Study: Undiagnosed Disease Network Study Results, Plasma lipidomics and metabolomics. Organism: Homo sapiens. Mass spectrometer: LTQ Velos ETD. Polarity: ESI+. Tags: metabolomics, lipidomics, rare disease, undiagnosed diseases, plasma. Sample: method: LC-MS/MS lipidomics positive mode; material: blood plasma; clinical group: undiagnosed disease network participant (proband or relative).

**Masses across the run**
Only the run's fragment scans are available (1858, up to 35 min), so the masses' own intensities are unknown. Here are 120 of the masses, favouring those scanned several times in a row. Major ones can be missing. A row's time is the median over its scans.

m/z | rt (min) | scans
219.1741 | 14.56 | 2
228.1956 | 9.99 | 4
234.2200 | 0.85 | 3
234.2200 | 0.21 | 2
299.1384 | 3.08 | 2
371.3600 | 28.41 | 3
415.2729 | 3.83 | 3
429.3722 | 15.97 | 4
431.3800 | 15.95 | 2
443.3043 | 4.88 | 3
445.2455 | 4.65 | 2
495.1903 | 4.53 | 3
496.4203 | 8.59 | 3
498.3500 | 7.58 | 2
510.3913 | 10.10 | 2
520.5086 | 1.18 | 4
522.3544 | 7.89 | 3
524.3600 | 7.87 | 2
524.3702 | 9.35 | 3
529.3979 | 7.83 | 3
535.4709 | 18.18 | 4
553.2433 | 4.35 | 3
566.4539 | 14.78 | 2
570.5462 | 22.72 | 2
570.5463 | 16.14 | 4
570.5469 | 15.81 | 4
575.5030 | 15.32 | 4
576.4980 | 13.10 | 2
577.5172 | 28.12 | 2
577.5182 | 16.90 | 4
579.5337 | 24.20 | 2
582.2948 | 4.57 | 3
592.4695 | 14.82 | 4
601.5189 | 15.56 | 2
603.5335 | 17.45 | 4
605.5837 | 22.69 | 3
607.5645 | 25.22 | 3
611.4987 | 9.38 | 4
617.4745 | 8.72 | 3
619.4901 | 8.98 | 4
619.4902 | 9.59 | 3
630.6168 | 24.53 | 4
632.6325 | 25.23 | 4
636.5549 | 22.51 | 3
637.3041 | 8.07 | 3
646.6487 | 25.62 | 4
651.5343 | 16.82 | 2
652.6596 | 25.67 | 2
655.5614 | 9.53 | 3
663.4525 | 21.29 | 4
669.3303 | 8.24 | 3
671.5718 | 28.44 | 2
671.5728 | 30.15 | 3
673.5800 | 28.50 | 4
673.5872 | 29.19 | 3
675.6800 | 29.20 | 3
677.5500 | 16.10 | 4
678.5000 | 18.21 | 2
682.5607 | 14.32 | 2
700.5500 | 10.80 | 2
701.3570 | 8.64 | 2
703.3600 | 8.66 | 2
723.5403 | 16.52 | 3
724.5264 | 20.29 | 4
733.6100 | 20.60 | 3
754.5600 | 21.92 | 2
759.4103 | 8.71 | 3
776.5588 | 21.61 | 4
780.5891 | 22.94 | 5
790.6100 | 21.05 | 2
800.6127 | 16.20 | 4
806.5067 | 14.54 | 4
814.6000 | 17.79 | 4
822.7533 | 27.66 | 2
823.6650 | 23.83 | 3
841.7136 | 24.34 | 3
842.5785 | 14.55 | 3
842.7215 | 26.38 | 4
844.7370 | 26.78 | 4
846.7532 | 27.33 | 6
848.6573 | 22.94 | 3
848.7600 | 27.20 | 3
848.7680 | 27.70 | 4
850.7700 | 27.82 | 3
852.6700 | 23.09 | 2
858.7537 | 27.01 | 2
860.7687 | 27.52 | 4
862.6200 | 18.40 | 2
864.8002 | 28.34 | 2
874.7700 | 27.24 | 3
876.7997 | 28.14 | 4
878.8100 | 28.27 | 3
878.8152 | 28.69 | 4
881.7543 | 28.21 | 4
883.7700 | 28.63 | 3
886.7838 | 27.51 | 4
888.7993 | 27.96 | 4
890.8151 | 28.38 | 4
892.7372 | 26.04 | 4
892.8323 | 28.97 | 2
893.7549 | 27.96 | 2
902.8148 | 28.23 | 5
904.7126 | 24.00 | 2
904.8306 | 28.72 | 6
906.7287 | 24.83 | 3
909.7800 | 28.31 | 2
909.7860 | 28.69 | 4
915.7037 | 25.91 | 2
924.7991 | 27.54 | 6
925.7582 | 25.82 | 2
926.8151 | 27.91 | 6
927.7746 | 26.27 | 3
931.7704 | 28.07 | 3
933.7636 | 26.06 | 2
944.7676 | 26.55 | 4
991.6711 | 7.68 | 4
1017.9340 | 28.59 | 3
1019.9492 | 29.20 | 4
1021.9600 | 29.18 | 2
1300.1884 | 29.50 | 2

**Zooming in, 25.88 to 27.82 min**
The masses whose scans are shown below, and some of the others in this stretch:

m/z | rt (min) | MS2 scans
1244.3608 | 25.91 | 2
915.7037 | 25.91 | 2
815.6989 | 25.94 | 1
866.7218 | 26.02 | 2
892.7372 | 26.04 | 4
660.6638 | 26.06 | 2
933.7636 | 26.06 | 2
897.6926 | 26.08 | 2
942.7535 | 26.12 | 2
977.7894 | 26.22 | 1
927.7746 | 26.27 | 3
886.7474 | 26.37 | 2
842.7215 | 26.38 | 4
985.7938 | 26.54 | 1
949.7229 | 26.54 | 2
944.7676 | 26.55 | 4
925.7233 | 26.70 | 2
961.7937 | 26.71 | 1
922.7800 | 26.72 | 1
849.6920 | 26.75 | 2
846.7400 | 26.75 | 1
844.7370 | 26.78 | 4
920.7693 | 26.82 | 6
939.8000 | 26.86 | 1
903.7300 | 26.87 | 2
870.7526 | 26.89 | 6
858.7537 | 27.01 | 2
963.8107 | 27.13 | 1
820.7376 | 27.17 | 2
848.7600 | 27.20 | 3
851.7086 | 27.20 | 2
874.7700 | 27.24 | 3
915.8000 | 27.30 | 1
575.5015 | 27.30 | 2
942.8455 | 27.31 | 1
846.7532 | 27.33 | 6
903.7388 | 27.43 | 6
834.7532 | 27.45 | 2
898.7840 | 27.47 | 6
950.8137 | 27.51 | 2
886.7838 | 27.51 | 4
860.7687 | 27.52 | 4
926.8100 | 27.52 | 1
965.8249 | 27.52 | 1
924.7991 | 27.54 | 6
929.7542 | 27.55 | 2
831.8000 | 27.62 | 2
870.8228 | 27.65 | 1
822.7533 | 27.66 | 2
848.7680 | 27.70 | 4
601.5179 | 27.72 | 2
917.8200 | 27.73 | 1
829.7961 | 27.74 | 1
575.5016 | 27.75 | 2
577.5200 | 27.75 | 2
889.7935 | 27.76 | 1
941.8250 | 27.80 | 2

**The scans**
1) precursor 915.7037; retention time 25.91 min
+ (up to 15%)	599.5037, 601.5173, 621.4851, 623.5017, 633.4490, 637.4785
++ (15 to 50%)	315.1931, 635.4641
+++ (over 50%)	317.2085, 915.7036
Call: Tentative composition C57H96NaO7+.
Annotated peaks:
915.7036: precursor
637.4785: C39H66NaO5+
599.5037: C39H67O4+
317.2085: C18H30NaO3+
315.1931: C18H28NaO3+

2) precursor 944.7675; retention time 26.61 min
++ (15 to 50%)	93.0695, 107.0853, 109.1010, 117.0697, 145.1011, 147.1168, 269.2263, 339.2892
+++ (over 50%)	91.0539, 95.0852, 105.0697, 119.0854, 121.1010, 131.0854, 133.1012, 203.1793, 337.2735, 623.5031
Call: Level 3: TG 58:10 | C61H98O6 | [M+NH4]+.
Annotated peaks:
623.5031: C41H67O4+
339.2892: C21H39O3+
337.2735: C21H37O3+
269.2263: C20H29+
203.1793: C15H23+
147.1168: C11H15+
145.1011: C11H13+
133.1012: C10H13+
131.0854: C10H11+
121.1010: C9H13+
119.0854: C9H11+
117.0697: C9H9+
109.1010: C8H13+
107.0853: C8H11+
105.0697: C8H9+
95.0852: C7H11+
93.0695: C7H9+
91.0539: C7H7+

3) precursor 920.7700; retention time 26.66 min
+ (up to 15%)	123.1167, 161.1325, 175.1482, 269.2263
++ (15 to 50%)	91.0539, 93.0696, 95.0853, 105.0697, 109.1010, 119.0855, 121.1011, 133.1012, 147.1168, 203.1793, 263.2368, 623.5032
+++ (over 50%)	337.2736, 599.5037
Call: [M+NH4]+ of TG 56:8, C59H98O6 (rule-based lipid annotation).
Annotated peaks:
623.5032: C41H67O4+
599.5037: C39H67O4+
337.2736: C21H37O3+
269.2263: C20H29+
263.2368: C18H31O+
203.1793: C15H23+
175.1482: C13H19+
161.1325: C12H17+
147.1168: C11H15+
133.1012: C10H13+
123.1167: C9H15+
121.1011: C9H13+
119.0855: C9H11+
109.1010: C8H13+
105.0697: C8H9+
95.0853: C7H11+
93.0696: C7H9+
91.0539: C7H7+

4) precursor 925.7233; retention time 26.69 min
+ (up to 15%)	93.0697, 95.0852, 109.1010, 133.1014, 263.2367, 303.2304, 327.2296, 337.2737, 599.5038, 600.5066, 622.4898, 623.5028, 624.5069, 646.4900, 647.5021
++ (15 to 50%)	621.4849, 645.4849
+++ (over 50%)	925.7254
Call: Likely formula C59H98O6 ([M+Na]+, ion C59H98NaO6+). Estimated probability 0.95.
Annotated peaks:
925.7254: precursor
599.5038: C39H67O4+
337.2737: C21H37O3+
327.2296: C20H32NaO2+
263.2367: C18H31O+
109.1010: C8H13+
95.0852: C7H11+

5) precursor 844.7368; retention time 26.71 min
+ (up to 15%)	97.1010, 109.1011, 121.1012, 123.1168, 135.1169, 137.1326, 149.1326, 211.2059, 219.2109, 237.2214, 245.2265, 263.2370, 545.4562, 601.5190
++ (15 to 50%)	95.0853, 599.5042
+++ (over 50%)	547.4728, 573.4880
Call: Level 3: TG 50:4 | C53H94O6 | [M+NH4]+.
Annotated peaks:
601.5190: C39H69O4+
599.5042: C39H67O4+
573.4880: C37H65O4+
547.4728: C35H63O4+
545.4562: C35H61O4+
263.2370: C18H31O+
245.2265: C18H29+
237.2214: C16H29O+
219.2109: C16H27+
211.2059: C14H27O+
149.1326: C11H17+
137.1326: C10H17+
135.1169: C10H15+
123.1168: C9H15+
121.1012: C9H13+
109.1011: C8H13+
97.1010: C7H13+
95.0853: C7H11+

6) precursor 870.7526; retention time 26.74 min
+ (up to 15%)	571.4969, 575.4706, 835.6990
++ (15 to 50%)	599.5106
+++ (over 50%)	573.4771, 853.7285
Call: Ion formula C55H100NO6+; adduct and structure open. Estimated probability 1.00.
Annotated peaks:
853.7285: C55H97O6+ loss of NH3
573.4771: C36H63NO4+•

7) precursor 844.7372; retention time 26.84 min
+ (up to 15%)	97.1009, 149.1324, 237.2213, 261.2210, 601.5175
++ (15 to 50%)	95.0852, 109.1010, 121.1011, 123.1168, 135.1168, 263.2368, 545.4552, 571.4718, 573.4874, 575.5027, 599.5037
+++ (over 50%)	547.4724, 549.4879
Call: [M+NH4]+ of TG 50:4, C53H94O6 (rule-based lipid annotation). Only the total of carbons and double bonds is known.
Annotated peaks:
601.5175: C39H69O4+
599.5037: C39H67O4+
575.5027: C37H67O4+
573.4874: C37H65O4+
571.4718: C37H63O4+
549.4879: C35H65O4+
547.4724: C35H63O4+
545.4552: C35H61O4+
263.2368: C18H31O+
261.2210: C18H29O+
237.2213: C16H29O+
149.1324: C11H17+
135.1168: C10H15+
123.1168: C9H15+
121.1011: C9H13+
109.1010: C8H13+
97.1009: C7H13+
95.0852: C7H11+

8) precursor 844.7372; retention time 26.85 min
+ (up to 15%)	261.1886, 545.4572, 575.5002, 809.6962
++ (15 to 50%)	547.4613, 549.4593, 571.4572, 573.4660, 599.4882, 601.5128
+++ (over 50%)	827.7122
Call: Ion formula C53H98NO6+; adduct and structure open. Estimated probability 0.98.
Annotated peaks:
827.7122: C53H95O6+ loss of NH3
599.4882: C38H65NO4+•
571.4572: C36H61NO4+•
547.4613: C34H61NO4+•
545.4572: C35H61O4+

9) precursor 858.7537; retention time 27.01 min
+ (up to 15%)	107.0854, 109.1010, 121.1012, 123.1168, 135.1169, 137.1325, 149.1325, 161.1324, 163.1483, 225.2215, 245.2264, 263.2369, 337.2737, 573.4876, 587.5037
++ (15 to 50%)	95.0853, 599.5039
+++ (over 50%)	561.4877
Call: [M+NH4]+ of TG 51:4, C54H96O6 (rule-based lipid annotation). Sum composition; the individual chains are not resolved.
Annotated peaks:
599.5039: C39H67O4+
587.5037: C38H67O4+
573.4876: C37H65O4+
561.4877: C36H65O4+
263.2369: C18H31O+
245.2264: C18H29+
225.2215: C15H29O+
137.1325: C10H17+
135.1169: C10H15+
123.1168: C9H15+
121.1012: C9H13+
109.1010: C8H13+
95.0853: C7H11+

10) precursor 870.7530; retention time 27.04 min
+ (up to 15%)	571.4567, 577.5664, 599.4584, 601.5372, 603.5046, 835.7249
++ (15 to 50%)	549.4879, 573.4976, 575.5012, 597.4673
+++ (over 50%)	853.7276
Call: Likely formula C55H96O6 ([M+NH4]+, ion C55H100NO6+). Estimated probability 1.00.
Annotated peaks:
853.7276: C55H97O6+ loss of NH3
575.5012: C37H67O4+
549.4879: C35H65O4+

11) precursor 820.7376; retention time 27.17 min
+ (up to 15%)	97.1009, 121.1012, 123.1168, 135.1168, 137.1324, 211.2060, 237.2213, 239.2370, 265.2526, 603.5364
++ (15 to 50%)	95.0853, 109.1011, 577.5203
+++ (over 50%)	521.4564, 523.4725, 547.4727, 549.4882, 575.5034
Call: Level 3: TG 48:2 | C51H94O6 | [M+NH4]+. Sum composition; the individual chains are not resolved.
Annotated peaks:
603.5364: C39H71O4+
577.5203: C37H69O4+
575.5034: C37H67O4+
549.4882: C35H65O4+
547.4727: C35H63O4+
523.4725: C33H63O4+
521.4564: C33H61O4+
265.2526: C18H33O+
239.2370: C16H31O+
237.2213: C16H29O+
211.2060: C14H27O+
137.1324: C10H17+
135.1168: C10H15+
123.1168: C9H15+
121.1012: C9H13+
109.1011: C8H13+
97.1009: C7H13+
95.0853: C7H11+

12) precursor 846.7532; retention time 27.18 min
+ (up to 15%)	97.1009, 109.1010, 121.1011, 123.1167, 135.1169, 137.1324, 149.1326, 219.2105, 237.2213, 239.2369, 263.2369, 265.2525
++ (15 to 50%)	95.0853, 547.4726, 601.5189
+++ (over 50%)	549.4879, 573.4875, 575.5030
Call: Lipid: TG 50:3 (C53H96O6, [M+NH4]+).
Annotated peaks:
601.5189: C39H69O4+
575.5030: C37H67O4+
573.4875: C37H65O4+
549.4879: C35H65O4+
547.4726: C35H63O4+
265.2525: C18H33O+
263.2369: C18H31O+
239.2369: C16H31O+
237.2213: C16H29O+
219.2105: C16H27+
149.1326: C11H17+
137.1324: C10H17+
135.1169: C10H15+
123.1167: C9H15+
121.1011: C9H13+
109.1010: C8H13+
97.1009: C7H13+
95.0853: C7H11+

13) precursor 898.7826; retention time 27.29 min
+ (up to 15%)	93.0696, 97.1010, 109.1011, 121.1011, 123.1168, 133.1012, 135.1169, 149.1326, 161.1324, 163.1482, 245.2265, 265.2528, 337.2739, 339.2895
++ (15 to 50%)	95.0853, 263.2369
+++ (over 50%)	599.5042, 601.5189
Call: [M+NH4]+ of TG 54:5, C57H100O6 (rule-based lipid annotation).
Annotated peaks:
601.5189: C39H69O4+
599.5042: C39H67O4+
339.2895: C21H39O3+
337.2739: C21H37O3+
265.2528: C18H33O+
263.2369: C18H31O+
245.2265: C18H29+
163.1482: C12H19+
149.1326: C11H17+
135.1169: C10H15+
123.1168: C9H15+
121.1011: C9H13+
109.1011: C8H13+
97.1010: C7H13+
95.0853: C7H11+
93.0696: C7H9+

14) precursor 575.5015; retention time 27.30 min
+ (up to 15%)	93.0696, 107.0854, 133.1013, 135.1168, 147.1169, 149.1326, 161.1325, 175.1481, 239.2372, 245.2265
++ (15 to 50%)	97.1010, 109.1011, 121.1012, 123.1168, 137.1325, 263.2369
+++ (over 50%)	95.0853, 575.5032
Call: Ion formula C37H67O4+; adduct and structure open. Estimated probability 0.99.
Annotated peaks:
575.5032: precursor
263.2369: C18H31O+
245.2265: C18H29+
239.2372: C16H31O+
175.1481: C13H19+
161.1325: C12H17+
149.1326: C11H17+
147.1169: C11H15+
137.1325: C10H17+
135.1168: C10H15+
133.1013: C10H13+
123.1168: C9H15+
121.1012: C9H13+
109.1011: C8H13+
107.0854: C8H11+
97.1010: C7H13+
95.0853: C7H11+
93.0696: C7H9+

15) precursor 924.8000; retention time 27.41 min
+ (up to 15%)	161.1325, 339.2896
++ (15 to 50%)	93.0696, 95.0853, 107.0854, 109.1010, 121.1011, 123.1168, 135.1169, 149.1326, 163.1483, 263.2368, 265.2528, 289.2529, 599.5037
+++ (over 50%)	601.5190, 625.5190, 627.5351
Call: Lipid: TG 56:6 (C59H102O6, [M+NH4]+).
Annotated peaks:
627.5351: C41H71O4+
625.5190: C41H69O4+
601.5190: C39H69O4+
599.5037: C39H67O4+
339.2896: C21H39O3+
289.2529: C20H33O+
265.2528: C18H33O+
263.2368: C18H31O+
163.1483: C12H19+
161.1325: C12H17+
149.1326: C11H17+
135.1169: C10H15+
123.1168: C9H15+
121.1011: C9H13+
109.1010: C8H13+
107.0854: C8H11+
95.0853: C7H11+
93.0696: C7H9+

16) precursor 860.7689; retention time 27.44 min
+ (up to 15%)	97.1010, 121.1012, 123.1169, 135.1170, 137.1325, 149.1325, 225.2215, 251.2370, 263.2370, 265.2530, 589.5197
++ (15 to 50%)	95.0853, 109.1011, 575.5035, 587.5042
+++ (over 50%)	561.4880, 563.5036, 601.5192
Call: triacylglycerol; TG 51:3; C54H98O6; [M+NH4]+.
Annotated peaks:
601.5192: C39H69O4+
589.5197: C38H69O4+
587.5042: C38H67O4+
575.5035: C37H67O4+
563.5036: C36H67O4+
561.4880: C36H65O4+
265.2530: C18H33O+
263.2370: C18H31O+
251.2370: C17H31O+
225.2215: C15H29O+
149.1325: C11H17+
137.1325: C10H17+
135.1170: C10H15+
123.1169: C9H15+
121.1012: C9H13+
109.1011: C8H13+
97.1010: C7H13+
95.0853: C7H11+

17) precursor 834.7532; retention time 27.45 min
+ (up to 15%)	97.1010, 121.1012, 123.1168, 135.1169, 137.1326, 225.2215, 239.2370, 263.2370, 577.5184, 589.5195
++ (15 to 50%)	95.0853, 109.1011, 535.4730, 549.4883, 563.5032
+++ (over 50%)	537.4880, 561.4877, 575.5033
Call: Level 3: TG 49:2 | C52H96O6 | [M+NH4]+.
Annotated peaks:
589.5195: C38H69O4+
577.5184: C37H69O4+
575.5033: C37H67O4+
563.5032: C36H67O4+
561.4877: C36H65O4+
549.4883: C35H65O4+
537.4880: C34H65O4+
535.4730: C34H63O4+
263.2370: C18H31O+
239.2370: C16H31O+
225.2215: C15H29O+
137.1326: C10H17+
135.1169: C10H15+
123.1168: C9H15+
121.1012: C9H13+
109.1011: C8H13+
97.1010: C7H13+
95.0853: C7H11+

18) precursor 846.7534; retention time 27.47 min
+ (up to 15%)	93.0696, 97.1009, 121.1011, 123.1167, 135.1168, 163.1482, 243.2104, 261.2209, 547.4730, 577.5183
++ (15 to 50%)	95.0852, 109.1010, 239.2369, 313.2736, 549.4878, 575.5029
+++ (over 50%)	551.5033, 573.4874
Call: triacylglycerol; TG 50:3; C53H96O6; [M+NH4]+. Only the total of carbons and double bonds is known.
Annotated peaks:
577.5183: C37H69O4+
575.5029: C37H67O4+
573.4874: C37H65O4+
551.5033: C35H67O4+
549.4878: C35H65O4+
547.4730: C35H63O4+
313.2736: C19H37O3+
261.2209: C18H29O+
243.2104: C18H27+
239.2369: C16H31O+
163.1482: C12H19+
135.1168: C10H15+
123.1167: C9H15+
121.1011: C9H13+
109.1010: C8H13+
97.1009: C7H13+
95.0852: C7H11+
93.0696: C7H9+

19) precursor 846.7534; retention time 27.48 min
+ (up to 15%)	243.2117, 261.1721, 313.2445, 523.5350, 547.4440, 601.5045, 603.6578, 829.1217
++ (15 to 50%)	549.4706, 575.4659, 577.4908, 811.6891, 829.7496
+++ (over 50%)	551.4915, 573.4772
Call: Ion formula C53H100NO6+; adduct and structure open. Estimated probability 1.00.
Annotated peaks:
829.7496: C53H99NO5+•
575.4659: C36H63O5+
573.4772: C36H63NO4+•

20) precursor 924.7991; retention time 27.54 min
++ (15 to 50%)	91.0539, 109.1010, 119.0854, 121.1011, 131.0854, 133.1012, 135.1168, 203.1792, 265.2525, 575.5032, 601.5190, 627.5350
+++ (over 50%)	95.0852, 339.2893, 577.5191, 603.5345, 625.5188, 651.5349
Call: Lipid: TG 56:6 (C59H102O6, [M+NH4]+).
Annotated peaks:
651.5349: C43H71O4+
627.5350: C41H71O4+
625.5188: C41H69O4+
603.5345: C39H71O4+
601.5190: C39H69O4+
577.5191: C37H69O4+
575.5032: C37H67O4+
339.2893: C21H39O3+
265.2525: C18H33O+
203.1792: C15H23+
135.1168: C10H15+
133.1012: C10H13+
131.0854: C10H11+
121.1011: C9H13+
119.0854: C9H11+
109.1010: C8H13+
95.0852: C7H11+
91.0539: C7H7+

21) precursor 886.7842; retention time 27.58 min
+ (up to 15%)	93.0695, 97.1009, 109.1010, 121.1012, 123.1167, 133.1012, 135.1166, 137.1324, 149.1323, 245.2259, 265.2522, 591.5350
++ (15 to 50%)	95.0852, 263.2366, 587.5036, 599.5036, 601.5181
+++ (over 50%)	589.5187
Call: [M+NH4]+ of TG 53:4, C56H100O6 (rule-based lipid annotation).
Annotated peaks:
601.5181: C39H69O4+
599.5036: C39H67O4+
591.5350: C38H71O4+
589.5187: C38H69O4+
587.5036: C38H67O4+
265.2522: C18H33O+
263.2366: C18H31O+
245.2259: C18H29+
149.1323: C11H17+
137.1324: C10H17+
135.1166: C10H15+
133.1012: C10H13+
123.1167: C9H15+
121.1012: C9H13+
109.1010: C8H13+
97.1009: C7H13+
95.0852: C7H11+
93.0695: C7H9+

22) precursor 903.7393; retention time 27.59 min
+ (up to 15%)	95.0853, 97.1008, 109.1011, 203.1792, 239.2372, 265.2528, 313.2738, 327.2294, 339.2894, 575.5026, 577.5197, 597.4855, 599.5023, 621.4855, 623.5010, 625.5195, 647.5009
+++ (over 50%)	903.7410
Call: This mass peaks at the same time as that of scan 13, and the two masses fit one molecule, C57H100O6, as [M+NH4]+ there and [M+Na]+ here. So this ion is probably C57H100NaO6+.
Annotated peaks:
903.7410: precursor
647.5009: C41H68NaO4+
625.5195: C41H69O4+
577.5197: C37H69O4+
339.2894: C21H39O3+
327.2294: C20H32NaO2+
313.2738: C19H37O3+
265.2528: C18H33O+
239.2372: C16H31O+
203.1792: C15H23+
109.1011: C8H13+
95.0853: C7H11+

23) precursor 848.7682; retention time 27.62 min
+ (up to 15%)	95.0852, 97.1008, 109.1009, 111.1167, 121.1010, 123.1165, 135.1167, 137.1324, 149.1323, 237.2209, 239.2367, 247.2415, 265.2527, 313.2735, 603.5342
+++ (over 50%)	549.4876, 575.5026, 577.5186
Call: [M+NH4]+ of TG 50:2, C53H98O6 (rule-based lipid annotation).
Annotated peaks:
603.5342: C39H71O4+
577.5186: C37H69O4+
575.5026: C37H67O4+
549.4876: C35H65O4+
265.2527: C18H33O+
247.2415: C18H31+
239.2367: C16H31O+
237.2209: C16H29O+
149.1323: C11H17+
135.1167: C10H15+
123.1165: C9H15+
121.1010: C9H13+
111.1167: C8H15+
109.1009: C8H13+
97.1008: C7H13+
95.0852: C7H11+

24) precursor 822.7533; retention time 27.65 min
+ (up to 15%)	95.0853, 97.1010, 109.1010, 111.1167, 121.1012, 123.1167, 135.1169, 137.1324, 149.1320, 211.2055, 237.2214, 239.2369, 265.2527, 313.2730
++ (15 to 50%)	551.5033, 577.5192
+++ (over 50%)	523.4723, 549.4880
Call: Lipid: TG 48:1 (C51H96O6, [M+NH4]+).
Annotated peaks:
577.5192: C37H69O4+
551.5033: C35H67O4+
549.4880: C35H65O4+
523.4723: C33H63O4+
265.2527: C18H33O+
239.2369: C16H31O+
211.2055: C14H27O+
137.1324: C10H17+
135.1169: C10H15+
123.1167: C9H15+
121.1012: C9H13+
109.1010: C8H13+
97.1010: C7H13+
95.0853: C7H11+

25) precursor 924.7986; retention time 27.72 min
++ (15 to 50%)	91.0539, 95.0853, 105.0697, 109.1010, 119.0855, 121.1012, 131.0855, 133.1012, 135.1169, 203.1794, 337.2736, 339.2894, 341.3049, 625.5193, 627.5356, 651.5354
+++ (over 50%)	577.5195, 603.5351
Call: Level 3: TG 56:6 | C59H102O6 | [M+NH4]+.
Annotated peaks:
651.5354: C43H71O4+
627.5356: C41H71O4+
625.5193: C41H69O4+
603.5351: C39H71O4+
577.5195: C37H69O4+
341.3049: C21H41O3+
339.2894: C21H39O3+
337.2736: C21H37O3+
203.1794: C15H23+
135.1169: C10H15+
133.1012: C10H13+
131.0855: C10H11+
121.1012: C9H13+
119.0855: C9H11+
109.1010: C8H13+
105.0697: C8H9+
95.0853: C7H11+
91.0539: C7H7+

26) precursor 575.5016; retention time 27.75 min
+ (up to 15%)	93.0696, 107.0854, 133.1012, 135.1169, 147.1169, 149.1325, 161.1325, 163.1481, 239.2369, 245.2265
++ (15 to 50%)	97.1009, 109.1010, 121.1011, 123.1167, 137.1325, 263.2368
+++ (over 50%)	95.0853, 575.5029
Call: Ion formula C37H67O4+; adduct and structure open. Estimated probability 0.99.
Annotated peaks:
575.5029: precursor
263.2368: C18H31O+
245.2265: C18H29+
239.2369: C16H31O+
163.1481: C12H19+
161.1325: C12H17+
149.1325: C11H17+
147.1169: C11H15+
137.1325: C10H17+
135.1169: C10H15+
133.1012: C10H13+
123.1167: C9H15+
121.1011: C9H13+
109.1010: C8H13+
107.0854: C8H11+
97.1009: C7H13+
95.0853: C7H11+
93.0696: C7H9+

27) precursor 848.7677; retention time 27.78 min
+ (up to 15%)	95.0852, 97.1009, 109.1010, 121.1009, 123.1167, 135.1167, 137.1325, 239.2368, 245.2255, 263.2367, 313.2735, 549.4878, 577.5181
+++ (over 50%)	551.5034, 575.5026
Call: Level 3: TG 50:2 | C53H98O6 | [M+NH4]+.
Annotated peaks:
577.5181: C37H69O4+
575.5026: C37H67O4+
551.5034: C35H67O4+
549.4878: C35H65O4+
313.2735: C19H37O3+
263.2367: C18H31O+
239.2368: C16H31O+
137.1325: C10H17+
123.1167: C9H15+
109.1010: C8H13+
97.1009: C7H13+
95.0852: C7H11+

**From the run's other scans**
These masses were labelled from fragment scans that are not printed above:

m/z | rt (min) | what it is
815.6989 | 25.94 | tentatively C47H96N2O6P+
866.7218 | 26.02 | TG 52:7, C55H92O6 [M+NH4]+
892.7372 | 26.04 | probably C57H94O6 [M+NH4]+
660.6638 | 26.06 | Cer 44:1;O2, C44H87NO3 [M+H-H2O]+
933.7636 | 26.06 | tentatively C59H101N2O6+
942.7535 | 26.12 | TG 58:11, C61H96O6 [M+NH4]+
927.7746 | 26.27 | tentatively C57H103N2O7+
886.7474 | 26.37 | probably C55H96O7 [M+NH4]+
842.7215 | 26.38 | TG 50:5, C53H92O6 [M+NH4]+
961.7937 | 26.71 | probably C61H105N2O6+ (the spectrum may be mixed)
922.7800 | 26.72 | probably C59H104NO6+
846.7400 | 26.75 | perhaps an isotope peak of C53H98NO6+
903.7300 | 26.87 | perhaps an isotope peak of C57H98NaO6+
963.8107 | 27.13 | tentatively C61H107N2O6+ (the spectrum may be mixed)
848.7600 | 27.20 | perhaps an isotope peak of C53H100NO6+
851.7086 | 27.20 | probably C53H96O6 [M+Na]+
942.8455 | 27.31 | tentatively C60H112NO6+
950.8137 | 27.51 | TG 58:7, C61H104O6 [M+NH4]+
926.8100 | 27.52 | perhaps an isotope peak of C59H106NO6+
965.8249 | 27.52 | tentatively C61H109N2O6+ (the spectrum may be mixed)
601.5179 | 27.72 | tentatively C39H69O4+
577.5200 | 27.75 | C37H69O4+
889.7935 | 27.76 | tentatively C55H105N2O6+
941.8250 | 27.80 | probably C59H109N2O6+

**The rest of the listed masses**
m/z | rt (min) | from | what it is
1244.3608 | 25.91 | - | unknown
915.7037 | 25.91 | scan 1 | tentatively C57H96NaO7+
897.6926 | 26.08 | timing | probably [M+Na]+ of the molecule that gives 892.7372 (C57H94O6)
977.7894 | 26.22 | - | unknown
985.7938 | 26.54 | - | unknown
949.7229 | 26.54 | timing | probably [M+Na]+ of the molecule that gives 944.7676 (TG 58:10)
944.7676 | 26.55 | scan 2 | TG 58:10, C61H98O6 [M+NH4]+
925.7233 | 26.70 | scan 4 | probably C59H98O6 [M+Na]+
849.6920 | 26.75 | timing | probably [M+Na]+ of the molecule that gives 844.7370 (TG 50:4)
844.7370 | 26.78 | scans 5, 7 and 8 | TG 50:4, C53H94O6 [M+NH4]+
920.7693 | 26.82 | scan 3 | TG 56:8, C59H98O6 [M+NH4]+
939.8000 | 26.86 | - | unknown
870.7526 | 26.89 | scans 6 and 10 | probably C55H96O6 [M+NH4]+
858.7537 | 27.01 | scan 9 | TG 51:4, C54H96O6 [M+NH4]+
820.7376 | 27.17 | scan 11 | TG 48:2, C51H94O6 [M+NH4]+
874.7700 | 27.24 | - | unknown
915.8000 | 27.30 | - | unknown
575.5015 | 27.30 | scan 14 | C37H67O4+
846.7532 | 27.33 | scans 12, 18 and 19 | TG 50:3, C53H96O6 [M+NH4]+
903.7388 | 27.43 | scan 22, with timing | probably [M+Na]+ of the molecule that gives 898.7840 (TG 54:5)
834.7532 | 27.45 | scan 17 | TG 49:2, C52H96O6 [M+NH4]+
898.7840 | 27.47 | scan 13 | TG 54:5, C57H100O6 [M+NH4]+
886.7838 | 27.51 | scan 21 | TG 53:4, C56H100O6 [M+NH4]+
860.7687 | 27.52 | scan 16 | TG 51:3, C54H98O6 [M+NH4]+
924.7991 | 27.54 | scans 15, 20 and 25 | TG 56:6, C59H102O6 [M+NH4]+
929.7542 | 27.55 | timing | probably [M+Na]+ of the molecule that gives 924.7991 (TG 56:6)
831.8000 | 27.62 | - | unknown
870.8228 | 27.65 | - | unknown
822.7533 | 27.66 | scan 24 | TG 48:1, C51H96O6 [M+NH4]+
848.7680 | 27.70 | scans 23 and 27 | TG 50:2, C53H98O6 [M+NH4]+
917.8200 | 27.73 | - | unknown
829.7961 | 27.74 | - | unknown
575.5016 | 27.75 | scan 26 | C37H67O4+

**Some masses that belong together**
- At 26.04 min, 2 masses probably come from one molecule, C57H94O6: 892.7372 [M+NH4]+ and 897.6926 [M+Na]+.
- At 26.55 min, 2 masses probably come from one molecule, TG 58:10 (C61H98O6): 944.7676 [M+NH4]+ and 949.7229 [M+Na]+.
- At 26.78 min, 2 masses probably come from one molecule, TG 50:4 (C53H94O6): 844.7370 [M+NH4]+ and 849.6920 [M+Na]+.
- At 27.47 min, 2 masses probably come from one molecule, TG 54:5 (C57H100O6): 898.7840 [M+NH4]+ and 903.7388 [M+Na]+.
- At 27.54 min, 2 masses probably come from one molecule, TG 56:6 (C59H102O6): 924.7991 [M+NH4]+ and 929.7542 [M+Na]+.